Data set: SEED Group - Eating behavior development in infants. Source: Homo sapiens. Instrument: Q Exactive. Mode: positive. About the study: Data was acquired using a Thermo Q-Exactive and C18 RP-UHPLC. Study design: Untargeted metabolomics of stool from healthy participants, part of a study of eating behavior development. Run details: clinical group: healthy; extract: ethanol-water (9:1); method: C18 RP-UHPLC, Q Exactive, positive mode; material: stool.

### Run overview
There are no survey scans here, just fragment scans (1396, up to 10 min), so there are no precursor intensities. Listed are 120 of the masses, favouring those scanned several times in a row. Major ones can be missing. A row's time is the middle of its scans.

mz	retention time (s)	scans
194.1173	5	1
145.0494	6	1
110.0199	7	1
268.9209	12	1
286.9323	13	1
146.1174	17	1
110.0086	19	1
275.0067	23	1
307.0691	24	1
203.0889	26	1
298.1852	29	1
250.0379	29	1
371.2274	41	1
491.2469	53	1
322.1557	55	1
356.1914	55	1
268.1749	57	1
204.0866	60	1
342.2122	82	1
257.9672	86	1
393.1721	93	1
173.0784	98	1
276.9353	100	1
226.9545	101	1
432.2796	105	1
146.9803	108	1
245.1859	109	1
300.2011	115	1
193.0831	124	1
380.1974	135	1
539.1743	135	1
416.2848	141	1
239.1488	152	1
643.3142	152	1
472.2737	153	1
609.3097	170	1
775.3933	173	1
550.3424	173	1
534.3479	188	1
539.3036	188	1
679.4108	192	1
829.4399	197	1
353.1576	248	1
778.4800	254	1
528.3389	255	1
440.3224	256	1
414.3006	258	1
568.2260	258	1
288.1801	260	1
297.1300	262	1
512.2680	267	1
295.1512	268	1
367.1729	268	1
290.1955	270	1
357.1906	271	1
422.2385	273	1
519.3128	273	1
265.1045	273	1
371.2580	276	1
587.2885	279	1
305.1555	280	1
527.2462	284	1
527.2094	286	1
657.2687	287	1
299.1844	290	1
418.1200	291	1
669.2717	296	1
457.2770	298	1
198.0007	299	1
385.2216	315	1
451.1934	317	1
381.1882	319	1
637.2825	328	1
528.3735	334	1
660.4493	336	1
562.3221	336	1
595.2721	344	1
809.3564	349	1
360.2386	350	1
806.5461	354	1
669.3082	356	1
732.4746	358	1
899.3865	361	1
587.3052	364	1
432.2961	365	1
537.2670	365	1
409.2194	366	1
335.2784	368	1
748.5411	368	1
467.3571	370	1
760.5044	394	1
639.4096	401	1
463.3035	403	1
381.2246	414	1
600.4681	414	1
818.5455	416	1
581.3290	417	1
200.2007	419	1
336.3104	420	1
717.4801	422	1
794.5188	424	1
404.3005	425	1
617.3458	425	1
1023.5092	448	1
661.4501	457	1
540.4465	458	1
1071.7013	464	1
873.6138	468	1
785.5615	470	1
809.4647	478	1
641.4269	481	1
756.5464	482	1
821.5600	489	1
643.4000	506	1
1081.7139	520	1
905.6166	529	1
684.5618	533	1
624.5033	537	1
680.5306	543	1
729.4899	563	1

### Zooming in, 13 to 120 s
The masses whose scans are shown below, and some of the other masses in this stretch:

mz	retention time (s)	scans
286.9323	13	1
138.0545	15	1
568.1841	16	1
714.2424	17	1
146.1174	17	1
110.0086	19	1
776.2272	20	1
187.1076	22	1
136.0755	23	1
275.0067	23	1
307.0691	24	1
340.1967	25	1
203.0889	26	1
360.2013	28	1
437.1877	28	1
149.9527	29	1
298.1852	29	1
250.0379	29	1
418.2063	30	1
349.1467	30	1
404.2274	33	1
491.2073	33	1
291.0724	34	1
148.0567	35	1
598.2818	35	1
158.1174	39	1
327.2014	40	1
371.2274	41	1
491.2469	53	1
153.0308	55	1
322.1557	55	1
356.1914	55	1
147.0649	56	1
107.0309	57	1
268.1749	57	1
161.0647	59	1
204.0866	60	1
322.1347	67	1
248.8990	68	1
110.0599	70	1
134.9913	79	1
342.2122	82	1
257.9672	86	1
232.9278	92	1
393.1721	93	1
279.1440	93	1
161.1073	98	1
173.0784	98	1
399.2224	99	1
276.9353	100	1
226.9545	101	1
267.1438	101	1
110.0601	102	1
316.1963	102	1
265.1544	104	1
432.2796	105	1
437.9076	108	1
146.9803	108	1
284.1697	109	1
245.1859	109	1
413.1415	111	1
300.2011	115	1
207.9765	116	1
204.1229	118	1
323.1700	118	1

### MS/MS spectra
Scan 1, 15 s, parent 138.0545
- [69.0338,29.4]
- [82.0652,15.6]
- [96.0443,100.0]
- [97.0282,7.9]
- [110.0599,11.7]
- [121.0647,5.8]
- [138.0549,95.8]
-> The ion is C7H8NO2+. (p = 1.00).
Peak formulas, by exact mass:
  m/z 138.0549 C7H8NO2+ (precursor)
  m/z 110.0599 C6H8NO+ loss of CO
  m/z 97.0282 C5H5O2+ loss of C2H3N
  m/z 96.0443 C5H6NO+ loss of C2H2O
  m/z 82.0652 C5H8N+ loss of C2O2
  m/z 69.0338 C4H5O+ loss of C3H3NO

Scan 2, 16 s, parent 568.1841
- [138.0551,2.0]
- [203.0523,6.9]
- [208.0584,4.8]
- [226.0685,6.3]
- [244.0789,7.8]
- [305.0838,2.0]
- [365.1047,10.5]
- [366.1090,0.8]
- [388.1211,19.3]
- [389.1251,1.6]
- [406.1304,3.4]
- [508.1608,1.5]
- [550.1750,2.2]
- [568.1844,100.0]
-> Level 2: Glycan Lacto-N-triaose | C20H35NO16 | [M+Na]+ | CC(=O)NC1C(OC2C(O)C(CO)OC(OC3C(CO)OC(O)C(O)C3O)C2O)OC(CO)C(O)C1O A positional isomer or stereoisomer could give the same spectrum. Belongs to Organic oxygen compounds > Organooxygen compounds.
Peak formulas, by exact mass:
  m/z 568.1844 C20H35NNaO16+ (precursor)
  m/z 550.1750 C20H33NNaO15+ loss of H2O
  m/z 406.1304 C14H25NNaO11+
  m/z 388.1211 C14H23NNaO10+
  m/z 365.1047 C12H22NaO11+
  m/z 305.0838 C10H18NaO9+
  m/z 244.0789 C8H15NNaO6+
  m/z 226.0685 C8H13NNaO5+
  m/z 203.0523 C6H12NaO6+
  m/z 138.0551 C7H8NO2+

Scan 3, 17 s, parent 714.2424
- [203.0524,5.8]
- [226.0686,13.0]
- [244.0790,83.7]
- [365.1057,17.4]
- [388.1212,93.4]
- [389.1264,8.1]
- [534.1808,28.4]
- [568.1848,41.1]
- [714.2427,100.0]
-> Glycan A-Type II Tetrasaccharide, C26H45NO20, [M+Na]+, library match (level 2). SMILES CC(=O)NC1C(OC2C(O)C(CO)OC(OC3C(CO)OC(O)C(O)C3O)C2OC2OC(C)C(O)C(O)C2O)OC(CO)C(O)C1O Regioisomers cannot be ruled out by MS2. Class: Organic oxygen compounds / Organooxygen compounds.
Peak formulas, by exact mass:
  m/z 714.2427 C26H45NNaO20+ (precursor)
  m/z 568.1848 C20H35NNaO16+
  m/z 534.1808 C20H33NNaO14+
  m/z 388.1212 C14H23NNaO10+
  m/z 365.1057 C12H22NaO11+
  m/z 244.0790 C8H15NNaO6+
  m/z 226.0686 C8H13NNaO5+
  m/z 203.0524 C6H12NaO6+

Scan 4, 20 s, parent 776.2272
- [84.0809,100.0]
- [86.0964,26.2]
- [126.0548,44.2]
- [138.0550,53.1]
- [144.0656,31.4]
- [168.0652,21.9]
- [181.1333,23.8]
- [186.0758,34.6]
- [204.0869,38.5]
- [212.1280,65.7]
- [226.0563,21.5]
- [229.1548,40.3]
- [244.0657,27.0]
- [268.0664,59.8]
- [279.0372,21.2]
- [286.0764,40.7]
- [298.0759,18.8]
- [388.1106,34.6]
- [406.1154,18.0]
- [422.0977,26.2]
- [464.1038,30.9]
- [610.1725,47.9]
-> Low-mass fragments fit 144.0656 C6H10NO3+, 138.0550 C7H8NO2+, 126.0548 C6H8NO2+, 86.0964 C5H12N+, 84.0809 C5H10N+. Often a marker: 86.0964 (leucine or isoleucine immonium), 84.0809 (lysine or pipecolate immonium); isomers are possible. No confident formula. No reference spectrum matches.

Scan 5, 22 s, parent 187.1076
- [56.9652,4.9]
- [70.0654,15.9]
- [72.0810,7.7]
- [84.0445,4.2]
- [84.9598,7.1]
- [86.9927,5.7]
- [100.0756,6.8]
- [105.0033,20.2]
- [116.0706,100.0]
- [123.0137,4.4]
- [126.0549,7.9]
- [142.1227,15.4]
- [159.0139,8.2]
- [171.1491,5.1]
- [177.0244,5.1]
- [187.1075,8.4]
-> Ion C8H15N2O3+, likely [M+H]+ of C8H14N2O3; structure open. (p = 0.98).
Peak formulas, by exact mass:
  m/z 187.1075 C8H15N2O3+ (precursor)
  m/z 126.0549 C6H8NO2+ loss of C2H7NO
  m/z 116.0706 C5H10NO2+ loss of C3H5NO
  m/z 100.0756 C5H10NO+ loss of C3H5NO2
  m/z 84.0445 C4H6NO+
  m/z 72.0810 C4H10N+
  m/z 70.0654 C4H8N+
Ranked candidates for C8H14N2O3 [M+H]+:
  Alanyl-proline, CC(N)C(=O)N1CCCC1C(=O)O, p=41%
  1-[2-(methylamino)acetyl]pyrrolidine-2-carboxylic acid, CNCC(=O)N1CCCC1C(=O)O, p=13%
  none of these, p=46%

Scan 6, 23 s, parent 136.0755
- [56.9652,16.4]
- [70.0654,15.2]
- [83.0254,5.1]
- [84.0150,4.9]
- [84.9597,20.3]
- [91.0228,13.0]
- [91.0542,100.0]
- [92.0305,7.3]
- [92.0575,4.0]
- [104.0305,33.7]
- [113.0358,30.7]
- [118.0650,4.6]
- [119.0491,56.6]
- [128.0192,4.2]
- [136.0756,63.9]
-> The ion is C8H10NO+. May be an in-source fragment. (p = 1.00).
Peak formulas, by exact mass:
  m/z 136.0756 C8H10NO+ (precursor)
  m/z 119.0491 C8H7O+ loss of NH3
  m/z 118.0650 C8H8N+ loss of H2O
  m/z 91.0542 C7H7+ loss of CH3NO
  m/z 70.0654 C4H8N+ loss of C4H2O

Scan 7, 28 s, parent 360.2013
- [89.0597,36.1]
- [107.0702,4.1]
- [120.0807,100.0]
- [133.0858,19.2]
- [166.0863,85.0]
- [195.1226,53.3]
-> Precursor ion composition C17H30NO7+; no structure assigned.
Peak formulas, by exact mass:
  m/z 195.1226 C8H19O5+
  m/z 166.0863 C9H12NO2+
  m/z 107.0702 C4H11O3+
  m/z 89.0597 C4H9O2+

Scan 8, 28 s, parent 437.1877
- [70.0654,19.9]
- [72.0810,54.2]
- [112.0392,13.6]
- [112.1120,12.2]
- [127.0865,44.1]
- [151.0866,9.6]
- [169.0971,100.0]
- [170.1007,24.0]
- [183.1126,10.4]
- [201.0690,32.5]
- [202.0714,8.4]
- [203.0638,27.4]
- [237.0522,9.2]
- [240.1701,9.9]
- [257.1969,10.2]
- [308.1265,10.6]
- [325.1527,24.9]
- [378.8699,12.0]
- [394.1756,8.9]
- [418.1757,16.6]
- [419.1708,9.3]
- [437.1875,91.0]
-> Low-mass fragments fit 169.0971 C8H13N2O2+, 151.0866 C8H11N2O+, 127.0865 C6H11N2O+, 112.1120 C7H14N+, 112.0392 C5H6NO2+, 72.0810 C4H10N+, 70.0654 C4H8N+. Often a marker: 70.0654 (proline immonium); isomers are possible. No confident formula. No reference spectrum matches.

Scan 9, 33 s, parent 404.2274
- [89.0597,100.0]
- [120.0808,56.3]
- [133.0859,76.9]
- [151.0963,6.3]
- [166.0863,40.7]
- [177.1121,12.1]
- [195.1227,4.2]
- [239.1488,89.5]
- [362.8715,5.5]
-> Formula only (level 4): ion C19H34NO8+; adduct uncertain.
Peak formulas, by exact mass:
  m/z 239.1488 C10H23O6+
  m/z 195.1227 C8H19O5+
  m/z 166.0863 C9H12NO2+
  m/z 151.0963 C6H15O4+
  m/z 89.0597 C4H9O2+

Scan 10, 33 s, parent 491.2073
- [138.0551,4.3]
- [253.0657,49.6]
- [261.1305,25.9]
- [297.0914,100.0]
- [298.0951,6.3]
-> No confident formula. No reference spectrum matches.

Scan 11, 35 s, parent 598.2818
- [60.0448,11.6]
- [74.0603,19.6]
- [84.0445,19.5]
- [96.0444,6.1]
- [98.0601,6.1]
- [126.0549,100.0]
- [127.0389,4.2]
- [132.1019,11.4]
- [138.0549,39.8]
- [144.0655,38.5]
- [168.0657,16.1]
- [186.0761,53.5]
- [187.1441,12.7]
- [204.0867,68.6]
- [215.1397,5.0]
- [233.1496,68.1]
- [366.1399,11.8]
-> Ion C24H44N3O14+, likely [M+H]+ of C24H43N3O14; structure open. (p = 1.00). Likely class: Organooxygen compounds.
Peak formulas, by exact mass:
  m/z 366.1399 C14H24NO10+
  m/z 233.1496 C10H21N2O4+
  m/z 215.1397 C10H19N2O3+
  m/z 204.0867 C8H14NO5+
  m/z 187.1441 C9H19N2O2+
  m/z 186.0761 C8H12NO4+
  m/z 168.0657 C8H10NO3+
  m/z 144.0655 C6H10NO3+
  m/z 138.0549 C7H8NO2+
  m/z 132.1019 C6H14NO2+
  m/z 127.0389 C6H7O3+
  m/z 126.0549 C6H8NO2+
  m/z 98.0601 C5H8NO+
  m/z 96.0444 C5H6NO+
  m/z 84.0445 C4H6NO+
  m/z 74.0603 C3H8NO+
  m/z 60.0448 C2H6NO+
Ranked candidates for C24H43N3O14 [M+H]+:
  CCC(C)C(NC(=O)C(N)C(C)OC1OC(CO)C(O)C(OC2OC(CO)C(O)C(O)C2O)C1NC(C)=O)C(=O)O (in silico), p=8%
  CC(=O)NC1C(OC(C)C(N)C(=O)NC(CC(C)C)C(=O)O)OC(CO)C(O)C1OC1OC(CO)C(O)C(O)C1O (in silico), p=4%
  none of these, p=88%

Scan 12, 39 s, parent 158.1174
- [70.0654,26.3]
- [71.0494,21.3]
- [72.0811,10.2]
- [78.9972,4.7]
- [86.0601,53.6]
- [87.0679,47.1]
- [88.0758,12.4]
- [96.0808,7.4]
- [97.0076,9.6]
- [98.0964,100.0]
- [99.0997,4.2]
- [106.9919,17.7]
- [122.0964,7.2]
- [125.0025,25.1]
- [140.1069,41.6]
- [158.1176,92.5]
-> Ion C8H16NO2+, likely [M+H]+ of C8H15NO2; structure open. (p = 0.77).
Peak formulas, by exact mass:
  m/z 158.1176 C8H16NO2+ (precursor)
  m/z 140.1069 C8H14NO+ loss of H2O
  m/z 122.0964 C8H12N+ loss of 2 H2O
  m/z 98.0964 C6H12N+ loss of C2H4O2
  m/z 96.0808 C6H10N+ loss of C2H6O2
  m/z 88.0758 C4H10NO+ loss of C4H6O
  m/z 86.0601 C4H8NO+ loss of C4H8O
  m/z 72.0811 C4H10N+ loss of C4H6O2
  m/z 71.0494 C4H7O+ loss of C4H9NO
  m/z 70.0654 C4H8N+ loss of C4H8O2

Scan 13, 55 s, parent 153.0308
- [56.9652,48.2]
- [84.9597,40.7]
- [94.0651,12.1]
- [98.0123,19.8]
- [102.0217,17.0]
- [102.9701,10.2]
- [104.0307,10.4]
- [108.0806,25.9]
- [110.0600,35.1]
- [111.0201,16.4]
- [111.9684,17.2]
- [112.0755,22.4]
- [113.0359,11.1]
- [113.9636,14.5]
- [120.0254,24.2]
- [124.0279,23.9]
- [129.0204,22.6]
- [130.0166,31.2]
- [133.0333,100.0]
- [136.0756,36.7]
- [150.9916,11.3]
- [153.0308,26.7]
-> Mass differences fit C2H2O to 111.0201. No confident formula. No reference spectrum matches.

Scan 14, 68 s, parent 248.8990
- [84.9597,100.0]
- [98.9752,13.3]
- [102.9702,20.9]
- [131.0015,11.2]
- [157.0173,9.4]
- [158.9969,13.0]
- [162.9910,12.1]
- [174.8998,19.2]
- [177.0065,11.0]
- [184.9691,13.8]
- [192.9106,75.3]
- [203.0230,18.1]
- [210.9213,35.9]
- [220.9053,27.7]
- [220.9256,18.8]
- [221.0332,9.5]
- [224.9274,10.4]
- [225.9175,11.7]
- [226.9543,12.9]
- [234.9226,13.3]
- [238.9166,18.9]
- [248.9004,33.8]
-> Likely inorganic or metal-containing ion. (p = 0.80)

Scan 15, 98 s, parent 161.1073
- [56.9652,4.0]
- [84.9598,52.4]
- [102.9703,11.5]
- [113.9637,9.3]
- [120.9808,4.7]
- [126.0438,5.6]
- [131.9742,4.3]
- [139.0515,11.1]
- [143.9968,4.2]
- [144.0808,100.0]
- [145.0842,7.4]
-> Ion C10H13N2+, likely [M+H]+ of C10H12N2; structure open. (p = 0.75).
Peak formulas, by exact mass:
  m/z 144.0808 C10H10N+ loss of NH3
Ranked candidates for C10H12N2 [M+H]+:
  Tryptamine, NCCc1c[nH]c2ccccc12, p=18%
  none of these, p=82%

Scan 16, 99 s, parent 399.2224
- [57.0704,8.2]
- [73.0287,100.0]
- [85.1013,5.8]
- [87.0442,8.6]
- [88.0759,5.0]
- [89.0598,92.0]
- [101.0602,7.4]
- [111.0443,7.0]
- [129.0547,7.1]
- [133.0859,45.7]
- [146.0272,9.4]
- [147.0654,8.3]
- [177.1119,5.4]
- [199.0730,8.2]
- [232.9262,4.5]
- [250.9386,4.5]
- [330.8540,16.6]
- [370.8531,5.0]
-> Ion C17H35O10+, likely [M+H]+ of C17H34O10; structure open. (p = 0.90).
Peak formulas, by exact mass:
  m/z 147.0654 C6H11O4+
  m/z 129.0547 C6H9O3+
  m/z 111.0443 C6H7O2+
  m/z 101.0602 C5H9O2+
  m/z 89.0598 C4H9O2+
  m/z 87.0442 C4H7O2+
  m/z 85.1013 C6H13+
  m/z 73.0287 C3H5O2+
  m/z 57.0704 C4H9+
Ranked candidates for C17H34O10 [M+H]+:
  O=COCCOCCOCCOCCOCCOCCOCCOCCO (in silico), p=17%
  O=C(O)CCOCCOCCOCCOCCOCCOCCOCCO, p=15%
  none of these, p=68%

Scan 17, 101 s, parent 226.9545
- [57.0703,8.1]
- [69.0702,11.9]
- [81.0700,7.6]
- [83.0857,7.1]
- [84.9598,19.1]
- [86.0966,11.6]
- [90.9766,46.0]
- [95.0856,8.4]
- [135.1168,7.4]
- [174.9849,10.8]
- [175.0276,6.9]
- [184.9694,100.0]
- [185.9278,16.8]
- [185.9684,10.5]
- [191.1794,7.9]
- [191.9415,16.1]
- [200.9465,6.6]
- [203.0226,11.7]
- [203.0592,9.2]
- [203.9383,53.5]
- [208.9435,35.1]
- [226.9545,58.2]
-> Likely salt cluster ion. (p = 0.80)

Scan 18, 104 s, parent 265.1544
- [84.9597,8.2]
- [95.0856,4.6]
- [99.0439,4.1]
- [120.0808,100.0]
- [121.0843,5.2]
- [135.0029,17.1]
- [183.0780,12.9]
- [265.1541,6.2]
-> Ion C14H21N2O3+, likely [M+H]+ of C14H20N2O3; structure open. (p = 0.96).
Peak formulas, by exact mass:
  m/z 265.1541 C14H21N2O3+ (precursor)
  m/z 120.0808 C8H10N+
  m/z 99.0439 C5H7O2+
  m/z 95.0856 C7H11+
Ranked candidates for C14H20N2O3 [M+H]+:
  Phenylalanylvaline, CC(C)C(NC(=O)C(N)Cc1ccccc1)C(=O)O, p=29%
  none of these, p=71%

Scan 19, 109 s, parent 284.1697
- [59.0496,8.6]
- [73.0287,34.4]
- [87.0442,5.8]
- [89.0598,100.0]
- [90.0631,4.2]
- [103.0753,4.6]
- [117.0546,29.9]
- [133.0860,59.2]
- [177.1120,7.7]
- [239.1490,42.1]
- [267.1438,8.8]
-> Ion C11H26NO7+, likely [M+NH4]+ of C11H22O7; structure open. (p = 0.97).
Peak formulas, by exact mass:
  m/z 267.1438 C11H23O7+ loss of NH3
  m/z 239.1490 C10H23O6+ loss of CH3NO
  m/z 117.0546 C5H9O3+
  m/z 103.0753 C5H11O2+
  m/z 89.0598 C4H9O2+
  m/z 87.0442 C4H7O2+
  m/z 73.0287 C3H5O2+
  m/z 59.0496 C3H7O+
Ranked candidates for C11H22O7 [M+NH4]+:
  O=COCCOCCOCCOCCOCCO (in silico), p=13%
  COC(=O)COCCOCCOCCOCCO, p=6%
  none of these, p=81%

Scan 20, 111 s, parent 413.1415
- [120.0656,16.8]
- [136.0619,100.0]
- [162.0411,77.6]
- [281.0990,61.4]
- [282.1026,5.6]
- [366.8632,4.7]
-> [M+H]+ of N6-Threonylcarbamoyladenosine (C15H20N6O8); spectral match. CC(O)C(NC(=O)Nc1ncnc2c1ncn2C1OC(CO)C(O)C1O)C(=O)O. (Nucleosides, nucleotides, and analogues > Purine nucleosides).
Peak formulas, by exact mass:
  m/z 281.0990 C10H13N6O4+
  m/z 162.0411 C6H4N5O+
  m/z 136.0619 C5H6N5+ protonated adenine
  m/z 120.0656 C4H10NO3+

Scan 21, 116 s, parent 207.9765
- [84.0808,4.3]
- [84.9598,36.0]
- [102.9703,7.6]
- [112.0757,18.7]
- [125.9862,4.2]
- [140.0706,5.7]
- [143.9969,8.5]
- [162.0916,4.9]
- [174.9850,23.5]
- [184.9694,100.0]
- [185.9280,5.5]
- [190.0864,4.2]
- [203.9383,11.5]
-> Likely inorganic or metal-containing ion. (p = 0.80)

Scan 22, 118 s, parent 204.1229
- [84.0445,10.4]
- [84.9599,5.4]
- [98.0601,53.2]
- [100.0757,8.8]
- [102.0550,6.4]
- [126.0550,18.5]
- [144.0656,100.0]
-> The ion is C9H18NO4+. (p = 1.00). Likely class: Carboxylic acids and derivatives.
Peak formulas, by exact mass:
  m/z 144.0656 C6H10NO3+ loss of C3H8O
  m/z 126.0550 C6H8NO2+
  m/z 102.0550 C4H8NO2+
  m/z 100.0757 C5H10NO+
  m/z 98.0601 C5H8NO+
  m/z 84.0445 C4H6NO+

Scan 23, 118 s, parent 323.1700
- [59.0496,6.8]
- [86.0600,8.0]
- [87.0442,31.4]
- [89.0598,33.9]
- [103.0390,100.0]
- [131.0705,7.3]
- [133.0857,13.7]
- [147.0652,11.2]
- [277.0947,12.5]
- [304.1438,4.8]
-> The ion is C14H27O8+. (p = 1.00).
Peak formulas, by exact mass:
  m/z 147.0652 C6H11O4+
  m/z 131.0705 C6H11O3+
  m/z 103.0390 C4H7O3+
  m/z 89.0598 C4H9O2+
  m/z 87.0442 C4H7O2+
  m/z 59.0496 C3H7O+
Ranked candidates for C14H26O8 [M+H]+:
  1,4,7,10,13,16,19-heptaoxacyclohenicosan-2-one, O=C1COCCOCCOCCOCCOCCOCCO1, p=43%
  none of these, p=57%

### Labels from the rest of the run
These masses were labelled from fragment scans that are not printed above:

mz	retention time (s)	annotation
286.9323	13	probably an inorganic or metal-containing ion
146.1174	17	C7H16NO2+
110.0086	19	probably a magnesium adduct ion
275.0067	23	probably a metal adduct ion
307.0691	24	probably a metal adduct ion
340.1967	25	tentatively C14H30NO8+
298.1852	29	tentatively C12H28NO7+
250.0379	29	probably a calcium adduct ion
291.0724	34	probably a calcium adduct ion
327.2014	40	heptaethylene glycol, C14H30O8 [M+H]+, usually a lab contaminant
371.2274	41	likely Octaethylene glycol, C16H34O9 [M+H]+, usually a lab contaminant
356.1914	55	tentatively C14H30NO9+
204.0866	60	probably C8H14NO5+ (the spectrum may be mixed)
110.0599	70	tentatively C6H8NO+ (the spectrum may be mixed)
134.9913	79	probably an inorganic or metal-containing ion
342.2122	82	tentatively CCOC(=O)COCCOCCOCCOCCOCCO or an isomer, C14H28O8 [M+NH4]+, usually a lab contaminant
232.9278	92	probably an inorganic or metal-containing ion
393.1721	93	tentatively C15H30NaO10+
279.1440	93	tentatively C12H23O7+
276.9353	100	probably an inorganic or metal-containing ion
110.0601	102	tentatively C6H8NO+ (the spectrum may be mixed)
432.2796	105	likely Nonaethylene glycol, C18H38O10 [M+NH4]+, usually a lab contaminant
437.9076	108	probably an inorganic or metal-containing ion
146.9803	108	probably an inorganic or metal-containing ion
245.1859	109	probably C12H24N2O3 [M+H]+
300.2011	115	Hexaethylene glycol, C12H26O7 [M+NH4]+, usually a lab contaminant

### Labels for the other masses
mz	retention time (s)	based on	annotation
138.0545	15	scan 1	C7H8NO2+
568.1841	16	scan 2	putatively Glycan Lacto-N-triaose or an isomer, C20H35NO16 [M+Na]+
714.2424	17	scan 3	putatively Glycan A-Type II Tetrasaccharide or an isomer, C26H45NO20 [M+Na]+
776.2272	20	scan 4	unlabelled
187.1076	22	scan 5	probably C8H14N2O3 [M+H]+
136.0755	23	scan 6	C8H10NO+
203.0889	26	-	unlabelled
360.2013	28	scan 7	C17H30NO7+
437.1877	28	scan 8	unlabelled
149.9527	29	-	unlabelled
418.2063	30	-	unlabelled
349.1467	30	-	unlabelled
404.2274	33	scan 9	C19H34NO8+
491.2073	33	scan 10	unlabelled
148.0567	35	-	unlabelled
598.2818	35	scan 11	probably C24H43N3O14 [M+H]+
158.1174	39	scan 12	probably C8H15NO2 [M+H]+
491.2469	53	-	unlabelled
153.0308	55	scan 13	unlabelled
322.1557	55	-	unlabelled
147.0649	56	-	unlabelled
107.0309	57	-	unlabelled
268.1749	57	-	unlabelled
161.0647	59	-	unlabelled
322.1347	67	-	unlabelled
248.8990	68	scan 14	probably an inorganic or metal-containing ion
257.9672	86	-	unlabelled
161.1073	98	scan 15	probably C10H12N2 [M+H]+
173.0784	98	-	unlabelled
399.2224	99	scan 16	probably C17H34O10 [M+H]+
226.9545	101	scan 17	probably a salt cluster ion
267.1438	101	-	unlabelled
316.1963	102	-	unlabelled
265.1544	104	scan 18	probably C14H20N2O3 [M+H]+
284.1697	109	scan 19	probably C11H22O7 [M+NH4]+
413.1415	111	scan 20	putatively N6-Threonylcarbamoyladenosine, C15H20N6O8 [M+H]+
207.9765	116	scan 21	probably an inorganic or metal-containing ion
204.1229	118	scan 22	C9H18NO4+
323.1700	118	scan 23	C14H27O8+